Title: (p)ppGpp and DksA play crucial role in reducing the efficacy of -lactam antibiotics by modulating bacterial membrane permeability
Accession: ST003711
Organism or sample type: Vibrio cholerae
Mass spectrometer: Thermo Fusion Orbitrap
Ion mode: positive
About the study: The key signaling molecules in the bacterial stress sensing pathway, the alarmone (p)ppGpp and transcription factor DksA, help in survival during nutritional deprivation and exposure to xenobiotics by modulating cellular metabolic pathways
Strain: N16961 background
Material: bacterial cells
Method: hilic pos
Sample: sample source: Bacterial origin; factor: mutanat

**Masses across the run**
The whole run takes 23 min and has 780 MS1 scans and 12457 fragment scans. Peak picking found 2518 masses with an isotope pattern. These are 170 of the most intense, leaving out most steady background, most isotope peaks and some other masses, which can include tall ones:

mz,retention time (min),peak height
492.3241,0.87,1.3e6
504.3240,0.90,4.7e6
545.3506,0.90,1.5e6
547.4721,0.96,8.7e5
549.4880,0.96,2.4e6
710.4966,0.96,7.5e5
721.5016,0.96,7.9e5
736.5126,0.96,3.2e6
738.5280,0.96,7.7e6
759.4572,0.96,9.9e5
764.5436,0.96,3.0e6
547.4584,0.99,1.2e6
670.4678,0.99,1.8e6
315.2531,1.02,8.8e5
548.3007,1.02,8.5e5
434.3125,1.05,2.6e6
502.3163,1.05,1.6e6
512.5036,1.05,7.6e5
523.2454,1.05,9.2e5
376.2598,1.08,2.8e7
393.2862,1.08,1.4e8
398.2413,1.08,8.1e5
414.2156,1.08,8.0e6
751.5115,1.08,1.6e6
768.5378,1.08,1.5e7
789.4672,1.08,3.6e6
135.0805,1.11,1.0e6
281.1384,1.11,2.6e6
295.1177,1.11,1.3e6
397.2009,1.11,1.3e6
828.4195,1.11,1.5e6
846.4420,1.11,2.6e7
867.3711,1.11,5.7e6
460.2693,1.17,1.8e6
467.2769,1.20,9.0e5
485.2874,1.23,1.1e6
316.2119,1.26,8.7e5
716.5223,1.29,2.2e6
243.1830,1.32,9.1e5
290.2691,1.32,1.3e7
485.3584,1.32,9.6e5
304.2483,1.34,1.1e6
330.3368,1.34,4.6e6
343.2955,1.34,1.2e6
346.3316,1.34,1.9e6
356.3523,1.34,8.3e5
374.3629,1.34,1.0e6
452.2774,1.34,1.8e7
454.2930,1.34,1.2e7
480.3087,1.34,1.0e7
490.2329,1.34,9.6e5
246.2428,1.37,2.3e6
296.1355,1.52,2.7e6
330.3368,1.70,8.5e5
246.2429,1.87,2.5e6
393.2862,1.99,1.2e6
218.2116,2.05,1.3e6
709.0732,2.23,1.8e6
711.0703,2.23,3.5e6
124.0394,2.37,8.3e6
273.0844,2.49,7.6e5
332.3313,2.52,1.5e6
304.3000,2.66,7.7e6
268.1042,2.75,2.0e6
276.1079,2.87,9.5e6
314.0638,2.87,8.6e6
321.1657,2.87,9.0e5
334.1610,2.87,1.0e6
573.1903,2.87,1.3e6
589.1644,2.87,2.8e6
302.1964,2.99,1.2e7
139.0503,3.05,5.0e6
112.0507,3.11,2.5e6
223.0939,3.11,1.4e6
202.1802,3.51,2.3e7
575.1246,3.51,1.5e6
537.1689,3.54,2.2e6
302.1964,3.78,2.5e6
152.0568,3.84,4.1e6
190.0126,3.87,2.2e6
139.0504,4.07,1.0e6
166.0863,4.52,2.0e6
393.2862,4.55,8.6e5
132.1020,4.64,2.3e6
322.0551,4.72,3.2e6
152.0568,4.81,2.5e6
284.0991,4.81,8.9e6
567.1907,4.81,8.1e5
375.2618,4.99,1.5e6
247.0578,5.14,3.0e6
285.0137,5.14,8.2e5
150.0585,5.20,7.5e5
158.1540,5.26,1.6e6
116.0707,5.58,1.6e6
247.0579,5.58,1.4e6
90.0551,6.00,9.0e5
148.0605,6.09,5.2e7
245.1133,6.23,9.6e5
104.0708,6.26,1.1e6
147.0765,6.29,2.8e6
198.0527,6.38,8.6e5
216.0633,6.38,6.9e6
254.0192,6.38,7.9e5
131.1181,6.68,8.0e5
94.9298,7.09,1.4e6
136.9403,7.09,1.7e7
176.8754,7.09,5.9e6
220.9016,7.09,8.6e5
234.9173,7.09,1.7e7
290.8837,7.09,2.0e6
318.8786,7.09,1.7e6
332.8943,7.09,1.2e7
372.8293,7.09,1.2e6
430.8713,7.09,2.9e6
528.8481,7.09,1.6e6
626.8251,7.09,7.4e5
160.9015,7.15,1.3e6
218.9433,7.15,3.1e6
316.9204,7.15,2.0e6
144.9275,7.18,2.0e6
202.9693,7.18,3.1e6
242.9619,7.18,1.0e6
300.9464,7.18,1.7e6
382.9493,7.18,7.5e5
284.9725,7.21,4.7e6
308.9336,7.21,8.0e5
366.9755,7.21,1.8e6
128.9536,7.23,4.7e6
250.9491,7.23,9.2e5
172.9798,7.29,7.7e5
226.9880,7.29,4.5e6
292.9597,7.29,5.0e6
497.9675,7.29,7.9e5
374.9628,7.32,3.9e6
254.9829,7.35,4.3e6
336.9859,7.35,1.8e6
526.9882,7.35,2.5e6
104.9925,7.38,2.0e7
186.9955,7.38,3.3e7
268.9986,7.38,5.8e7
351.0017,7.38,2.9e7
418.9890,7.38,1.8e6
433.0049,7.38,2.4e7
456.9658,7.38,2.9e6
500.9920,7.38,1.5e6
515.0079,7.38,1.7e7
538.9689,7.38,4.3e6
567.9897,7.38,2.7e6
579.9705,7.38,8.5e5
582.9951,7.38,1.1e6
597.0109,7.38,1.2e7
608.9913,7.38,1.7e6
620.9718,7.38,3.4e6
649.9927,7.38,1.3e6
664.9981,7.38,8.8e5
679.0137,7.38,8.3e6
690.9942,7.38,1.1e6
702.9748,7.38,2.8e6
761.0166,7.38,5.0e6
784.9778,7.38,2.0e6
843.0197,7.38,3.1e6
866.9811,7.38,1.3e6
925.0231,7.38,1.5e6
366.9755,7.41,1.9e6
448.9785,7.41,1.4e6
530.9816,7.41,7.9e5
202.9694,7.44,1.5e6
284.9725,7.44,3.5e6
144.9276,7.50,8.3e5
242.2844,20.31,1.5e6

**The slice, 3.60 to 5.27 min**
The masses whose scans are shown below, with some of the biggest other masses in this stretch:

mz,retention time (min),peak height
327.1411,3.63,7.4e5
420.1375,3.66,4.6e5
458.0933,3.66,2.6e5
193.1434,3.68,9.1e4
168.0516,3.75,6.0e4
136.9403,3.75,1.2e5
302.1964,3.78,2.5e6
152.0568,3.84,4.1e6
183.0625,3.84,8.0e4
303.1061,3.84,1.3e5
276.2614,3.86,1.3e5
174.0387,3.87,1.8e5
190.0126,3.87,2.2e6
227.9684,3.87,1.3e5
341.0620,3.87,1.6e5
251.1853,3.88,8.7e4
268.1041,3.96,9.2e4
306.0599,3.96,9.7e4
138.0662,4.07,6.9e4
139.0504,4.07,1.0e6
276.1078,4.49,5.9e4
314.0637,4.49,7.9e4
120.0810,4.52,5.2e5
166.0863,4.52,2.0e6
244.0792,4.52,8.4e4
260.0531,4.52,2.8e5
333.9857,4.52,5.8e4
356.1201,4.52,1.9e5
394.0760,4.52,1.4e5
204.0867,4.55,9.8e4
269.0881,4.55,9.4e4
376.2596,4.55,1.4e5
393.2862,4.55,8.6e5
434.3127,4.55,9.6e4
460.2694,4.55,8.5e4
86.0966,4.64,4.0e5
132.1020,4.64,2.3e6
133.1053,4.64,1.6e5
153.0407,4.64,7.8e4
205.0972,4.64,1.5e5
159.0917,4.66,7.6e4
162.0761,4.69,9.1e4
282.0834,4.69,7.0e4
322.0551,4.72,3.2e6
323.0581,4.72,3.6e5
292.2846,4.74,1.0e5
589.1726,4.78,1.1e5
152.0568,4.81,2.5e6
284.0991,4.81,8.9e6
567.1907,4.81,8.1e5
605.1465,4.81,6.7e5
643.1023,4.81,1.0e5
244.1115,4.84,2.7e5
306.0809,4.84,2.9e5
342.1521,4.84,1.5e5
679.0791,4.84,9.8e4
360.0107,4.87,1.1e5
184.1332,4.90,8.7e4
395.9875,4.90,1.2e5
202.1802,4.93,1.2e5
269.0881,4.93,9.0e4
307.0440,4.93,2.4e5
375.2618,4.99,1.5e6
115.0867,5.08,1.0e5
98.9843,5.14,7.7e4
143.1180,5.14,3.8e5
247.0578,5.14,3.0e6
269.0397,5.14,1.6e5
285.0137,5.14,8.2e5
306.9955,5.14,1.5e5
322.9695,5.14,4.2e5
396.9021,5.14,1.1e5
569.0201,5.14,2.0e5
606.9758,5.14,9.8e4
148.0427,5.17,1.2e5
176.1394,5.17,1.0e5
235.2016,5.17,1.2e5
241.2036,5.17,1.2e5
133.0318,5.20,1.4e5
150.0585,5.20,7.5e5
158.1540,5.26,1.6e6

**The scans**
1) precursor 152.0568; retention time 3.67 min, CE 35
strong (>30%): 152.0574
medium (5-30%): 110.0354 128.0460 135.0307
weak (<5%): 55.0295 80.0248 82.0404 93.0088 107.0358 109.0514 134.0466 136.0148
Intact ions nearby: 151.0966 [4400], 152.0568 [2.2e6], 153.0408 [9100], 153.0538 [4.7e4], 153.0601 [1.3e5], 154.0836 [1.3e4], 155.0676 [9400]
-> Putatively guanine (C5H5N5O, [M+H]+): Nc1nc2nc[nH]c2c(=O)[nH]1. (Organoheterocyclic compounds / Imidazopyrimidines).
Peaks:
- 109.0514: C4H5N4+ loss of HNCO
- 110.0354: C4H4N3O+ loss of CH2N2
- 134.0466: C5H4N5+ loss of H2O
- 135.0307: C5H3N4O+ loss of NH3
- 152.0574: C5H6N5O+ precursor

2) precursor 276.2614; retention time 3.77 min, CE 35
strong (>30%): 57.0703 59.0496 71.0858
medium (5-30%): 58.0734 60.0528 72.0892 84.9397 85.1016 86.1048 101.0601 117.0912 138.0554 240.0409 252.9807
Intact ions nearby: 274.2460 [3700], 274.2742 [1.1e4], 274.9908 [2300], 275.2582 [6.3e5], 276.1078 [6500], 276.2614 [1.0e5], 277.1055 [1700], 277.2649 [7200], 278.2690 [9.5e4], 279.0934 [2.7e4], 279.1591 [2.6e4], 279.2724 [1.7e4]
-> Likely formula C16H34O3 ([M+H]+, ion C16H35O3+). The selected precursor is its M+1 isotope peak. (p = 0.91)

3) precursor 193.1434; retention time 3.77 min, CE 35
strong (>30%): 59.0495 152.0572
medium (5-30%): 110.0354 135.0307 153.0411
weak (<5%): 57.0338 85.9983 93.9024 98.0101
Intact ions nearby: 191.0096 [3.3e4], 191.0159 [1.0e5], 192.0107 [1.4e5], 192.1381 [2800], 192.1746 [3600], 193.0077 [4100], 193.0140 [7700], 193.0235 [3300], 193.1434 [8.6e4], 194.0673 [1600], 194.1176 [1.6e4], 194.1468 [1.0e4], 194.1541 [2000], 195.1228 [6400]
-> Likely formula C9H20O4 ([M+H]+, ion C9H21O4+). Some main peaks are unassigned, so the spectrum may be mixed.

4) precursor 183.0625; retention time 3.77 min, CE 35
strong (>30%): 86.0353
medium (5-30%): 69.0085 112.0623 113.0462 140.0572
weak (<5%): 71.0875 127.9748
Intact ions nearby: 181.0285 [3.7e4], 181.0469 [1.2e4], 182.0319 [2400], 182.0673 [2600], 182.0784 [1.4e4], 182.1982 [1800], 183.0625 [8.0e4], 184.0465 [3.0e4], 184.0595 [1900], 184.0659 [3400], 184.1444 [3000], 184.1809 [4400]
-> Likely formula C5H6N6O2 ([M+H]+, ion C5H7N6O2+). (p = 0.95).
Peaks:
- 69.0085: C2HN2O+

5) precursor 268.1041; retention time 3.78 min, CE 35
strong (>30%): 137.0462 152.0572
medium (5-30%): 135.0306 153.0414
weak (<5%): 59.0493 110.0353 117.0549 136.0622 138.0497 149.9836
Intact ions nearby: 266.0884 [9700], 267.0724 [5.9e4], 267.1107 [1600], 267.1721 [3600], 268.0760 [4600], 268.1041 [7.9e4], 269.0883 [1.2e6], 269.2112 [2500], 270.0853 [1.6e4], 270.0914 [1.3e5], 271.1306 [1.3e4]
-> Likely formula C10H13N5O4 ([M+H]+, ion C10H14N5O4+). (p = 0.95). Class: Purine nucleosides.
Peaks:
- 135.0306: C5H3N4O+
- 136.0622: C5H6N5+
- 137.0462: C5H5N4O+
- 152.0572: C5H6N5O+
- 153.0414: C5H5N4O2+
Ranked candidates for C10H13N5O4 [M+H]+:
- 2'-Deoxyguanosine, N=c1nc(O)c2ncn(C3CC(O)C(CO)O3)c2[nH]1 (0.14)
- none of these (0.86)

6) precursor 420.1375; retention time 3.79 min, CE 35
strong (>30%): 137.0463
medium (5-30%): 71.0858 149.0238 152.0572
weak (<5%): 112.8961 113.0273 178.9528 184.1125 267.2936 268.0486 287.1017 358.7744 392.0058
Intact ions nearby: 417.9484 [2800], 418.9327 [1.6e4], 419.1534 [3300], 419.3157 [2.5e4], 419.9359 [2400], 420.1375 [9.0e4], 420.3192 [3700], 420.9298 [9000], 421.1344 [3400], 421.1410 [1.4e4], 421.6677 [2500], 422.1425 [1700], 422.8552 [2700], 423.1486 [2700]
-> No confident formula. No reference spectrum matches.

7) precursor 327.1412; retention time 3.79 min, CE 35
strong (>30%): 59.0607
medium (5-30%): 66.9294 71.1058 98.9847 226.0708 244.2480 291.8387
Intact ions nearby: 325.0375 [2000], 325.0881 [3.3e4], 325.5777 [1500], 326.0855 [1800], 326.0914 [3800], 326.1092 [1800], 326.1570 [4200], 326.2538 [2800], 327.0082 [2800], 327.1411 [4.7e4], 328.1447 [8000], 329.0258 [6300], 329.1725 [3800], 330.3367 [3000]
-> No confident formula. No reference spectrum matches.

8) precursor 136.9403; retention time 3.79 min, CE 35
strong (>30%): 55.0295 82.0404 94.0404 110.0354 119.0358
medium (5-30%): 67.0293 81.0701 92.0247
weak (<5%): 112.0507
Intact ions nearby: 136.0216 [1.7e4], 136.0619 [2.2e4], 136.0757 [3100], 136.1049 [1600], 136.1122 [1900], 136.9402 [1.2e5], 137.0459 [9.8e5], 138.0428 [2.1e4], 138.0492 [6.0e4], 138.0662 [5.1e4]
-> No confident formula. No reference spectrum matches. The spectrum may be mixed.

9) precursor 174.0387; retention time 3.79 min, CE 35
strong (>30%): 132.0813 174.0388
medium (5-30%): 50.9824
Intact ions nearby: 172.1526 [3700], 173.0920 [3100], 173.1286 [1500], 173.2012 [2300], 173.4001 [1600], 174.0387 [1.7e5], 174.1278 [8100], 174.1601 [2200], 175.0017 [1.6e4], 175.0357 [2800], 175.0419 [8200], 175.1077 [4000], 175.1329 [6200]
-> Elutes with scan 1, and the two masses fit one molecule, C5H5N5O, as [M+H]+ there and [M+Na]+ here. So this ion is probably C5H5N5NaO+.

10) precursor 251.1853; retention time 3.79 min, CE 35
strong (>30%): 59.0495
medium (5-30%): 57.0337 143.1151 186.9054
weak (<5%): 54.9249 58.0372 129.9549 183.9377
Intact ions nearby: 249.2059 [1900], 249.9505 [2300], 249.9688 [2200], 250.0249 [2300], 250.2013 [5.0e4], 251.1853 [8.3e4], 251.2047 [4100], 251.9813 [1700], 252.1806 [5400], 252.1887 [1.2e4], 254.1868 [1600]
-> [M+H]+ of C12H26O5; best candidate, uncertain: Tetrapropylene glycol, CC(O)COC(C)COC(C)COC(C)CO. (p = 0.65).
Peaks:
- 57.0337: C3H5O+
- 59.0495: C3H7O+
Ranked candidates for C12H26O5 [M+H]+:
- Tetrapropylene glycol, CC(O)COC(C)COC(C)COC(C)CO (0.65)
- CC(O)COC(C)COCC(C)OCC(C)O (0.05)
- none of these (0.30)

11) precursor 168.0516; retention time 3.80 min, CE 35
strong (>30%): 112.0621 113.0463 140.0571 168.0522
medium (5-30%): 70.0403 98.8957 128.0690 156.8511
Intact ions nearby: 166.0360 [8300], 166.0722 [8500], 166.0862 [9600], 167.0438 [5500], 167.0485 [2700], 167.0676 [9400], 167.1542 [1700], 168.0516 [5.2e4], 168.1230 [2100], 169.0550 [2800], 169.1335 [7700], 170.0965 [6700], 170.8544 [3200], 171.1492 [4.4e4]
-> Composition C5H6N5O2+; not identified further. (p = 0.91)

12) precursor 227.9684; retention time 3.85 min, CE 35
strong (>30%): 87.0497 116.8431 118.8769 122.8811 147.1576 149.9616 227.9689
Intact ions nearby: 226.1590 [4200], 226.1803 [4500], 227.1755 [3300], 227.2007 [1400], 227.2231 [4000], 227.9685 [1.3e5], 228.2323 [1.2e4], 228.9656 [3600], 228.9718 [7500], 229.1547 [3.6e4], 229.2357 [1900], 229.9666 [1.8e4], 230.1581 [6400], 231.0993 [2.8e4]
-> Reads as inorganic or metal-containing ion. (p = 0.65)

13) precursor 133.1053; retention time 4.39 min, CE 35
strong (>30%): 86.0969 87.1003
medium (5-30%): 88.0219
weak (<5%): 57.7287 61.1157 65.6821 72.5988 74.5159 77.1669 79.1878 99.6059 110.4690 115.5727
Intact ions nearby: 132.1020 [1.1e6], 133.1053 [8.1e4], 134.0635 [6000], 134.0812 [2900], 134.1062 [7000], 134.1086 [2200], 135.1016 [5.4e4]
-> Composition C6H14NO2+; not identified further. The selected precursor is its M+1 isotope peak.

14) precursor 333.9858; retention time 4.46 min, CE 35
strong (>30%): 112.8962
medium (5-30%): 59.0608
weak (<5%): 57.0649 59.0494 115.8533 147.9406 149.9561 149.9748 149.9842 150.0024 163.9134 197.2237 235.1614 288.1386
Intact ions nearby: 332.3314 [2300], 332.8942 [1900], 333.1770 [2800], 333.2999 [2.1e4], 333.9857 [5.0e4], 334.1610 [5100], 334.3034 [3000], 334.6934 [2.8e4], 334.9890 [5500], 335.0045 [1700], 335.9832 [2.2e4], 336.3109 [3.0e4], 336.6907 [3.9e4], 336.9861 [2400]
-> Reads as inorganic or metal-containing ion. (p = 0.80) The spectrum may be mixed.

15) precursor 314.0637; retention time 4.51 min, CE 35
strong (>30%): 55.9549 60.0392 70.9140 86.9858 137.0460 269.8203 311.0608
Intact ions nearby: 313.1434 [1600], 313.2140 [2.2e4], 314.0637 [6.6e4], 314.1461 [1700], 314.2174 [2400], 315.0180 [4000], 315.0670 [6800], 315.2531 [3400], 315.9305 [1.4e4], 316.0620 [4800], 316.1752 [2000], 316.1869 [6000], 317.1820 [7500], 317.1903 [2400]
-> Tentative composition C11H17KNO7+. Another ion of the same compound would help confirm this. Some main peaks are unassigned, so the spectrum may be mixed.

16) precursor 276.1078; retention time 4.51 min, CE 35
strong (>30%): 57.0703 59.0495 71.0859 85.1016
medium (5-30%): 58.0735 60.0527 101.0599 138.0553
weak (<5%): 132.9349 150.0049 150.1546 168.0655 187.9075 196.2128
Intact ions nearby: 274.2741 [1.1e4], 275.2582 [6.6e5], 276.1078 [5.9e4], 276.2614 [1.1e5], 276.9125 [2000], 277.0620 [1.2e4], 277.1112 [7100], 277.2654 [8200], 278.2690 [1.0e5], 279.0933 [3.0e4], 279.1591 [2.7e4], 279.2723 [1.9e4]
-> Tentative composition C11H18NO7+. (p = 0.77) The spectrum may be mixed.
Peaks:
- 57.0703: C4H9+
- 59.0495: C3H7O+
- 71.0859: C5H11+
- 85.1016: C6H13+
- 101.0599: C5H9O2+
- 138.0553: C7H8NO2+
Ranked candidates:
- CC(O)=NC1C2OCC(O2)C(O)C1OC(C)C(=O)O as [M+H]+ (0.24)
- N-Acetylmuramic Acid, CC(=O)NC1C(O)OC(CO)C(O)C1OC(C)C(=O)O as [M+H-H2O]+ (0.21)
- C=CC(=O)N(C(C)=O)C1C(O)OC(CO)C(O)C1O as [M+H]+ (0.04)
- none of these (0.51)

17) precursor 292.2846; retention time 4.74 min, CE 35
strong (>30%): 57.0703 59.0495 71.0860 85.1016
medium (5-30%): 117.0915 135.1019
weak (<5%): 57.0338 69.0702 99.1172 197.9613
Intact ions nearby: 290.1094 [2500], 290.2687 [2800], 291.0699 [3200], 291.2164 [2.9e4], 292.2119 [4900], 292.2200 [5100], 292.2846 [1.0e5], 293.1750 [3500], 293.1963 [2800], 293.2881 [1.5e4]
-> Likely formula C16H34O3 ([M+NH4]+, ion C16H38NO3+). (p = 0.95).
Peaks:
- 57.0703: C4H9+
- 59.0495: C3H7O+
- 69.0702: C5H9+
- 71.0860: C5H11+
- 85.1016: C6H13+
- 117.0915: C6H13O2+
- 135.1019: C6H15O3+

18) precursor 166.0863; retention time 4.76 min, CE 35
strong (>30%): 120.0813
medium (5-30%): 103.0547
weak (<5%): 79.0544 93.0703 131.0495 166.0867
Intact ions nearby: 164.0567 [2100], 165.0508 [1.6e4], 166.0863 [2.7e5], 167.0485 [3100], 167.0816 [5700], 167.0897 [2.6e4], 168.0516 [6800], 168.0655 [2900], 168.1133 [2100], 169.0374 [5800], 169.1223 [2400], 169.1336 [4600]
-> Neutral formula C9H11NO2 ([M+H]+); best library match Phenylalanine, SMILES NC(Cc1ccccc1)C(=O)O. Belongs to Organic acids and derivatives > Carboxylic acids and derivatives.
Peaks:
- 79.0544: C6H7+ loss of C3H5NO2
- 93.0703: C7H9+ loss of C2H3NO2
- 103.0547: C8H7+ loss of CH5NO2
- 120.0813: C8H10N+ loss of CH2O2
- 166.0867: C9H12NO2+ precursor

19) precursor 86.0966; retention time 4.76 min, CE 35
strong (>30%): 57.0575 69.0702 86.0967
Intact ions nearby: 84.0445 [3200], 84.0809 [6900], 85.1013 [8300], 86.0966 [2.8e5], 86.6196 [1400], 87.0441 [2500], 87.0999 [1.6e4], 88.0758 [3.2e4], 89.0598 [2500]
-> Composition C5H12N+; not identified further. Possibly formed in the source. (p = 1.00).
Peaks:
- 69.0702: C5H9+ loss of NH3
- 86.0967: C5H12N+ precursor

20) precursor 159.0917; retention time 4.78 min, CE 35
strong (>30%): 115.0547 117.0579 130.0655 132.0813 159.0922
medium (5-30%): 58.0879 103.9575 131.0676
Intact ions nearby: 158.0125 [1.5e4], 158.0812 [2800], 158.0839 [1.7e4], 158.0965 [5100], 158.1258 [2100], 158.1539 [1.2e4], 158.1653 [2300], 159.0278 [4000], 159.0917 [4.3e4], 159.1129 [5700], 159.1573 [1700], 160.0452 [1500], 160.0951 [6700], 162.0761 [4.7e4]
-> Likely formula C10H10N2 ([M+H]+, ion C10H11N2+). (p = 0.97).
Peaks:
- 115.0547: C9H7+ loss of CH4N2
- 117.0579: C8H7N+•
- 130.0655: C9H8N+ loss of CH3N
- 132.0813: C9H10N+ loss of HCN
- 159.0922: C10H11N2+ precursor

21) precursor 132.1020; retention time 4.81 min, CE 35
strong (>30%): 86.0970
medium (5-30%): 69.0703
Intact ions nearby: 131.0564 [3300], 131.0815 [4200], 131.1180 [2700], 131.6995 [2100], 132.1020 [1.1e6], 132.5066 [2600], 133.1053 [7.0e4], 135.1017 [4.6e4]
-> Composition C6H14NO2+; not identified further. (p = 1.00). Class: Carboxylic acids and derivatives. Possibly formed in the source.
Peaks:
- 69.0703: C5H9+ loss of CH5NO2
- 86.0970: C5H12N+ loss of CH2O2

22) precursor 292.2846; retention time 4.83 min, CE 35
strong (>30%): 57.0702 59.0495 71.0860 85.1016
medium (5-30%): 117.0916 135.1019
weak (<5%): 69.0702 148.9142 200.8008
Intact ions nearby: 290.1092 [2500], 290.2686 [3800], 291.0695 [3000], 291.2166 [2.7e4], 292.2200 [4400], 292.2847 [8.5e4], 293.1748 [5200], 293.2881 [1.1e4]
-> Likely formula C16H34O3 ([M+NH4]+, ion C16H38NO3+). (p = 0.95).
Peaks:
- 57.0702: C4H9+
- 59.0495: C3H7O+
- 71.0860: C5H11+
- 85.1016: C6H13+
- 117.0916: C6H13O2+
- 135.1019: C6H15O3+

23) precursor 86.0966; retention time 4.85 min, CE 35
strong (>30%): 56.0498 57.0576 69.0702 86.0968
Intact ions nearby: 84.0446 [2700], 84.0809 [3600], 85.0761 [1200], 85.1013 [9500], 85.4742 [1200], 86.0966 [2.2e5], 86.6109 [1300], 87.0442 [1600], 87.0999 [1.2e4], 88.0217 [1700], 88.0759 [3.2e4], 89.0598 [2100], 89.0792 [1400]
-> Appears at about the same time as scan 21, which has this ion among its fragments, so it may be a piece broken off in the ion source. Going by this scan only: Likely formula C5H11N ([M+H]+, ion C5H12N+). (p = 0.91).
Peaks:
- 56.0498: C3H6N+ loss of C2H6
- 69.0702: C5H9+ loss of NH3
- 86.0968: C5H12N+ precursor
Ranked candidates for C5H11N [M+H]+:
- pentan-2-imine, CCCC(C)=N (0.06)
- 2-methylbutan-1-imine, CCC(C)C=N (0.06)
- none of these (0.88)

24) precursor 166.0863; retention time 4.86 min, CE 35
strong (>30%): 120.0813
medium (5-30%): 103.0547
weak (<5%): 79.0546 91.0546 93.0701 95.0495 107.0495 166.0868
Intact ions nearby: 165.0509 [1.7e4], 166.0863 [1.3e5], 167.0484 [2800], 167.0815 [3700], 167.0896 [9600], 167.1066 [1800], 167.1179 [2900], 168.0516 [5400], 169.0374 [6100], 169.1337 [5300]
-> Neutral formula C9H11NO2 ([M+H]+); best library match Phenylalanine, SMILES NC(Cc1ccccc1)C(=O)O. Belongs to Organic acids and derivatives > Carboxylic acids and derivatives.
Peaks:
- 79.0546: C6H7+ loss of C3H5NO2
- 91.0546: C7H7+ benzyl/tropylium
- 93.0701: C7H9+ loss of C2H3NO2
- 95.0495: C6H7O+ loss of C3H5NO
- 103.0547: C8H7+ loss of CH5NO2
- 107.0495: C7H7O+ loss of C2H5NO
- 120.0813: C8H10N+ phenylalanine immonium
- 166.0868: C9H12NO2+ precursor

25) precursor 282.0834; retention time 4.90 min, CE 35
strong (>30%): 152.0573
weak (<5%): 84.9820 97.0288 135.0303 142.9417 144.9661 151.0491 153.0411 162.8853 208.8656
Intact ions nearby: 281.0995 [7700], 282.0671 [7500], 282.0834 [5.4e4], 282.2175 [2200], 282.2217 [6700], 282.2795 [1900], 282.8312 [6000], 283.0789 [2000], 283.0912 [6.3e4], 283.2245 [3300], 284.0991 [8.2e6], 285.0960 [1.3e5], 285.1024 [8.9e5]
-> Likely formula C10H11N5O5 ([M+H]+, ion C10H12N5O5+). (p = 0.88).
Peaks:
- 152.0573: C5H6N5O+
- 153.0411: C5H5N4O2+
Ranked candidates for C10H11N5O5 [M+H]+:
- N=C1N=C2C(=NCN2C(C=O)OC(C=O)CO)C(=O)N1 (0.10)
- Nc1nc2c(ncn2C2OC(C=O)C(O)C2O)c(=O)[nH]1 (0.08)
- none of these (0.82)

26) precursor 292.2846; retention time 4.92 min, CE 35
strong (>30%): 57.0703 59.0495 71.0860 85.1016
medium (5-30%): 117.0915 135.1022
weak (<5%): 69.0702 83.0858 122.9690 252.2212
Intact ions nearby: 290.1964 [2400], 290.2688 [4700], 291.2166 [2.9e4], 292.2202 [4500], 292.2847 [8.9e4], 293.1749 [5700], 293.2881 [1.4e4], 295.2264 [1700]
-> Likely formula C16H34O3 ([M+NH4]+, ion C16H38NO3+). (p = 0.95).
Peaks:
- 57.0703: C4H9+
- 59.0495: C3H7O+
- 69.0702: C5H9+
- 71.0860: C5H11+
- 83.0858: C6H11+
- 85.1016: C6H13+
- 117.0915: C6H13O2+
- 135.1022: C6H15O3+

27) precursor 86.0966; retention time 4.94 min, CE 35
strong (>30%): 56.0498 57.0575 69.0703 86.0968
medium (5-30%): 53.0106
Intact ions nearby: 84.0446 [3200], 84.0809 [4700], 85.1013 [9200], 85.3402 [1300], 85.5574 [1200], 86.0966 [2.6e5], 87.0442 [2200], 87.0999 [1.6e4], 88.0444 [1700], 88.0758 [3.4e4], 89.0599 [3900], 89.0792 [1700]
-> Appears at about the same time as scan 21, whose fragments include this mass, so it may be a piece broken off in the ion source. Without that clue: Likely formula C5H11N ([M+H]+, ion C5H12N+). (p = 0.89).
Peaks:
- 56.0498: C3H6N+ loss of C2H6
- 69.0703: C5H9+ loss of NH3
- 86.0968: C5H12N+ precursor
Ranked candidates for C5H11N [M+H]+:
- pentan-2-imine, CCCC(C)=N (0.06)
- 2-methylbutan-1-imine, CCC(C)C=N (0.06)
- none of these (0.88)

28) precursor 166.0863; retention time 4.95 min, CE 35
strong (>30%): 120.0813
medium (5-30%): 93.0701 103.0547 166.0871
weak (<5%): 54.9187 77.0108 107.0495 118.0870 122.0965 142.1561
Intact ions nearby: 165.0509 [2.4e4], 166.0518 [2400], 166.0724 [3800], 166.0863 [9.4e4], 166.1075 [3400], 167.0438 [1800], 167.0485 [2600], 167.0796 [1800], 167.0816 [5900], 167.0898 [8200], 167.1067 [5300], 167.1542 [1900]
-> Phenylalanine, NC(Cc1ccccc1)C(=O)O; C9H11NO2, [M+H]+. No standard was run. (p = 0.94). Class: Carboxylic acids and derivatives.
Peaks:
- 93.0701: C7H9+ loss of C2H3NO2
- 103.0547: C8H7+ loss of CH5NO2
- 120.0813: C8H10N+ phenylalanine immonium
- 166.0871: C9H12NO2+ precursor
Ranked candidates for C9H11NO2 [M+H]+:
- Phenylalanine, NC(Cc1ccccc1)C(=O)O (0.94)
- none of these (0.06)

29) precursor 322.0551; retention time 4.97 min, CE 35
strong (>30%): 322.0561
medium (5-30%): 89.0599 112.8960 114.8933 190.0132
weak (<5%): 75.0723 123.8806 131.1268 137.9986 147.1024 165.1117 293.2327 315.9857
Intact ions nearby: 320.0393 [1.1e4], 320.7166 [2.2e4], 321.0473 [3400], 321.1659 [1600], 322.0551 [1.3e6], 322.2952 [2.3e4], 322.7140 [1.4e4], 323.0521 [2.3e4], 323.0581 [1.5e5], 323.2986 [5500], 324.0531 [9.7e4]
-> Likely formula C10H13N5O5 ([M+K]+, ion C10H13KN5O5+). Another ion of the same compound would help confirm this. (p = 0.89).
Peaks:
- 89.0599: C4H9O2+
- 190.0132: C5H5KN5O+
- 322.0561: C10H13KN5O5+ precursor

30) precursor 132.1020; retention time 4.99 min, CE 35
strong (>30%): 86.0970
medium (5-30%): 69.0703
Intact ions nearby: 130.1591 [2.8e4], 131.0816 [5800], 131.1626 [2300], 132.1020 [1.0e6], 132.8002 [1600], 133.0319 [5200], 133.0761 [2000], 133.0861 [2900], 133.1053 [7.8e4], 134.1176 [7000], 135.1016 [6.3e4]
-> Composition C6H14NO2+; not identified further. (p = 1.00). Class: Carboxylic acids and derivatives. Possibly formed in the source.
Peaks:
- 69.0703: C5H9+ loss of CH5NO2
- 86.0970: C5H12N+ loss of CH2O2

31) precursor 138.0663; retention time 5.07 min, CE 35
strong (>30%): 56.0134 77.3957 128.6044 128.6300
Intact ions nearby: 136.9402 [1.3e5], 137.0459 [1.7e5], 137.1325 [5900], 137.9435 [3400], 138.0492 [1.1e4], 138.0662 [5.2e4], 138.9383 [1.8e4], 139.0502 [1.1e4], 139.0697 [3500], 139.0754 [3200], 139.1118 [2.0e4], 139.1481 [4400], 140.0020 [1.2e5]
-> Composition C6H8N3O+; not identified further. This scan alone may not settle the call.

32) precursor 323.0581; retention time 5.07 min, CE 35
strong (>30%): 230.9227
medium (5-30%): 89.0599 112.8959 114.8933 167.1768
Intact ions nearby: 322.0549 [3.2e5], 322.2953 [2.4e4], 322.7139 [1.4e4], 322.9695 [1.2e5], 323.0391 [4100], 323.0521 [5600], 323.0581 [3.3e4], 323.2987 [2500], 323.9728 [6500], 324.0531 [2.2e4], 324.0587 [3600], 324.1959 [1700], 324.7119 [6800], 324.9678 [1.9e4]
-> Reads as inorganic or metal-containing ion. (p = 0.80) The spectrum may be mixed.

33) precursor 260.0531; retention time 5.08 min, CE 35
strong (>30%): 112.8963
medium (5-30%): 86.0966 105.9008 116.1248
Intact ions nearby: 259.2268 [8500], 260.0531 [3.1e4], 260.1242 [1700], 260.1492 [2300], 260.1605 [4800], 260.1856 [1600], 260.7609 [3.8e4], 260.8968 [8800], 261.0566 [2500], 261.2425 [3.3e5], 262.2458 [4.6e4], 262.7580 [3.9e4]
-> Reads as inorganic or metal-containing ion. (p = 0.65) The spectrum may be mixed.

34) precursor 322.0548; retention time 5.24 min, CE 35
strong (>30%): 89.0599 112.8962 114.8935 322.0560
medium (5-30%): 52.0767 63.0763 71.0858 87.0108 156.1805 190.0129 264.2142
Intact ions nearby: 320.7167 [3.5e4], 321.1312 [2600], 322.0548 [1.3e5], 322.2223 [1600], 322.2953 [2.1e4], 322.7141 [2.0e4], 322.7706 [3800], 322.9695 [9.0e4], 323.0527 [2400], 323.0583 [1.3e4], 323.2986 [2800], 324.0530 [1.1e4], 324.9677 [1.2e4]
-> Composition C10H13KN5O5+; not identified further. Another ion of the same compound would help confirm this. Some main peaks are unassigned, so the spectrum may be mixed.

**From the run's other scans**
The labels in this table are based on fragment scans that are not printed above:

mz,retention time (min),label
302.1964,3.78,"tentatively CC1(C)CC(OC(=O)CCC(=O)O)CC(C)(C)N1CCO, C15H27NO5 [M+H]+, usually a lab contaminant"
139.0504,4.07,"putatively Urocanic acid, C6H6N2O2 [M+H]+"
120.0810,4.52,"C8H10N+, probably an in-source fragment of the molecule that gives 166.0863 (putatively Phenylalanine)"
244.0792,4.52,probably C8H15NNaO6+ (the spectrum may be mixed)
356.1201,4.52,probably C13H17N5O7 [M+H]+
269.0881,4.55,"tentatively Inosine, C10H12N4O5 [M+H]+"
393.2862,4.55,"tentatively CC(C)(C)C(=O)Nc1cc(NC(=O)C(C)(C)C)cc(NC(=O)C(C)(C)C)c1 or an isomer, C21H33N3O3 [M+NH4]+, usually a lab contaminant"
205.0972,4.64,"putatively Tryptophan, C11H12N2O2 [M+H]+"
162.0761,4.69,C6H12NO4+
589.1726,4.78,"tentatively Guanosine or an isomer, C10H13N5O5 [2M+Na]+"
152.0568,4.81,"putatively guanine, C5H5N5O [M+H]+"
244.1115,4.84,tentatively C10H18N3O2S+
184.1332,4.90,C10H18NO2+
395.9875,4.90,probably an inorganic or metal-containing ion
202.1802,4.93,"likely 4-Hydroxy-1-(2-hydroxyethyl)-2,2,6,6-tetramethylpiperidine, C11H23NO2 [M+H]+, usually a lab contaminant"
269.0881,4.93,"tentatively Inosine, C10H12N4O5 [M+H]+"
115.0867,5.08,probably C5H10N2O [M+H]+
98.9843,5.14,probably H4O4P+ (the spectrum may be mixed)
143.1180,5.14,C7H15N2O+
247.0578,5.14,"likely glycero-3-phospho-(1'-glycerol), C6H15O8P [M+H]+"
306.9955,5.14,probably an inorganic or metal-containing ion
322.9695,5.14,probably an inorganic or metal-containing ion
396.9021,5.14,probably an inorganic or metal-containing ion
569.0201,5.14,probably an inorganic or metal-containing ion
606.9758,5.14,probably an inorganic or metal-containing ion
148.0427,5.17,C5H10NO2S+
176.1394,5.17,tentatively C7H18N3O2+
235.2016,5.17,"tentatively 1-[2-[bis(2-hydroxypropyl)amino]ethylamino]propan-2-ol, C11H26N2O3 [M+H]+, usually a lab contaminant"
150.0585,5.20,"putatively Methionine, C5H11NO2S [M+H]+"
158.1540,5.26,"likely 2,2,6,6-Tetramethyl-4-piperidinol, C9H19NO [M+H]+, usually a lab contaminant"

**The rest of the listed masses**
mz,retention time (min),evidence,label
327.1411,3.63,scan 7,no label
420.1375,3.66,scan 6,no label
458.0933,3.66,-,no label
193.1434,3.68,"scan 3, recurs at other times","probably C9H20O4 [M+H]+ (the spectrum may be mixed) (perhaps background, or a peak's tail)"
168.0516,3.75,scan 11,C5H6N5O2+
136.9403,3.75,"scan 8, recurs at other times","no label (perhaps background, or a peak's tail)"
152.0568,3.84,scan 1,"putatively guanine, C5H5N5O [M+H]+"
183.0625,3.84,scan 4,probably C5H6N6O2 [M+H]+
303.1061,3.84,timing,probably [2M+H]+ of the molecule that gives 152.0568 (putatively guanine)
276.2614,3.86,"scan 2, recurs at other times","perhaps an isotope peak of C16H35O3+ (perhaps background, or a peak's tail)"
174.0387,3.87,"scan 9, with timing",probably [M+Na]+ of the molecule that gives 152.0568 (putatively guanine)
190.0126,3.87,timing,probably [M+K]+ of the molecule that gives 152.0568 (putatively guanine)
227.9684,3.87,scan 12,probably an inorganic or metal-containing ion
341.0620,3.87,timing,probably [2M+K]+ of the molecule that gives 152.0568 (putatively guanine)
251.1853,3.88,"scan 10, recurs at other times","tentatively Tetrapropylene glycol, C12H26O5 [M+H]+, usually a lab contaminant (perhaps background, or a peak's tail)"
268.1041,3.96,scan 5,probably C10H13N5O4 [M+H]+
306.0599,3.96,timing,probably [M+K]+ of the molecule that gives 268.1041 (C10H13N5O4)
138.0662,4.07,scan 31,probably C6H8N3O+
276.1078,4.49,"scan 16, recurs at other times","tentatively C11H18NO7+ (the spectrum may be mixed) (perhaps background, or a peak's tail)"
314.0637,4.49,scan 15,tentatively C11H17KNO7+ (the spectrum may be mixed)
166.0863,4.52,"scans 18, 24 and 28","putatively Phenylalanine, C9H11NO2 [M+H]+"
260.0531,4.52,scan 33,probably an inorganic or metal-containing ion
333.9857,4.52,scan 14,probably an inorganic or metal-containing ion
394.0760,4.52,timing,probably [M+K]+ of the molecule that gives 356.1201 (C13H17N5O7)
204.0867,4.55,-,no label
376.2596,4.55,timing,"probably [M+H]+ of the molecule that gives 393.2862 (C21H33N3O3), usually a lab contaminant"
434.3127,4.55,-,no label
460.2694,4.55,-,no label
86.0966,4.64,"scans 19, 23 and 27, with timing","C5H12N+, probably an in-source fragment of the molecule that gives 132.1020 (C6H14NO2+)"
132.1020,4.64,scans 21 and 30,C6H14NO2+
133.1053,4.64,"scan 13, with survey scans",probably an isotope peak of 132.1020
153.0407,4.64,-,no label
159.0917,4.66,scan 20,probably C10H10N2 [M+H]+
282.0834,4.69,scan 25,probably C10H11N5O5 [M+H]+
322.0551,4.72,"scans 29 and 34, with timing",probably [M+K]+ of the molecule that gives 589.1726 (tentatively Guanosine or an isomer)
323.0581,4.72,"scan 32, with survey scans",probably an isotope peak of 322.0551
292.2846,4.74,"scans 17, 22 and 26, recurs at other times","probably C16H34O3 [M+NH4]+ (perhaps background, or a peak's tail)"
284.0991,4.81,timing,probably [M+H]+ of the molecule that gives 589.1726 (tentatively Guanosine or an isomer)
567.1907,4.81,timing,probably [2M+H]+ of the molecule that gives 589.1726 (tentatively Guanosine or an isomer)
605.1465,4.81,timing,probably [2M+K]+ of the molecule that gives 589.1726 (tentatively Guanosine or an isomer)
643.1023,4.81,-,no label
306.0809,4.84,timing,probably [M+Na]+ of the molecule that gives 589.1726 (tentatively Guanosine or an isomer)
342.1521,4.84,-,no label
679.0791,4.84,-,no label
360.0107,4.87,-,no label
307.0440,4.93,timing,probably [M+K]+ of the molecule that gives 269.0881 (tentatively Inosine)
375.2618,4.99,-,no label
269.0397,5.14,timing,probably [M+Na]+ of the molecule that gives 247.0578 (likely glycero-3-phospho-(1'-glycerol))
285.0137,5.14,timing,probably [M+K]+ of the molecule that gives 247.0578 (likely glycero-3-phospho-(1'-glycerol))
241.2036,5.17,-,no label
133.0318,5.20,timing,probably [M+H-NH3]+ of the molecule that gives 150.0585 (putatively Methionine)

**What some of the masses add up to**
- At 3.84 min, 5 masses probably come from one molecule, putatively guanine (C5H5N5O): 152.0568 [M+H]+, 174.0387 [M+Na]+, 190.0126 [M+K]+, 303.1061 [2M+H]+ and 341.0620 [2M+K]+.
- At 3.96 min, 2 masses probably come from one molecule, C10H13N5O4: 268.1041 [M+H]+ and 306.0599 [M+K]+.
- At 4.52 min, 2 masses probably come from one molecule, putatively Phenylalanine (C9H11NO2): 166.0863 [M+H]+ and 120.0810 fragment.
- At 4.52 min, 2 masses probably come from one molecule, C13H17N5O7: 356.1201 [M+H]+ and 394.0760 [M+K]+.
- At 4.55 min, 2 masses probably come from one molecule, tentatively CC(C)(C)C(=O)Nc1cc(NC(=O)C(C)(C)C)cc(NC(=O)C(C)(C)C)c1 or an isomer (C21H33N3O3), usually a lab contaminant: 393.2862 [M+NH4]+ and 376.2596 [M+H]+.
- At 4.78 min, 6 masses probably come from one molecule, tentatively Guanosine or an isomer (C10H13N5O5): 589.1726 [2M+Na]+, 284.0991 [M+H]+, 306.0809 [M+Na]+, 322.0551 [M+K]+, 567.1907 [2M+H]+ and 605.1465 [2M+K]+.
- At 4.93 min, 2 masses probably come from one molecule, tentatively Inosine (C10H12N4O5): 269.0881 [M+H]+ and 307.0440 [M+K]+.
- At 5.14 min, 3 masses probably come from one molecule, likely glycero-3-phospho-(1'-glycerol) (C6H15O8P): 247.0578 [M+H]+, 269.0397 [M+Na]+ and 285.0137 [M+K]+.
- At 5.20 min, 2 masses probably come from one molecule, putatively Methionine (C5H11NO2S): 150.0585 [M+H]+ and 133.0318 [M+H-NH3]+.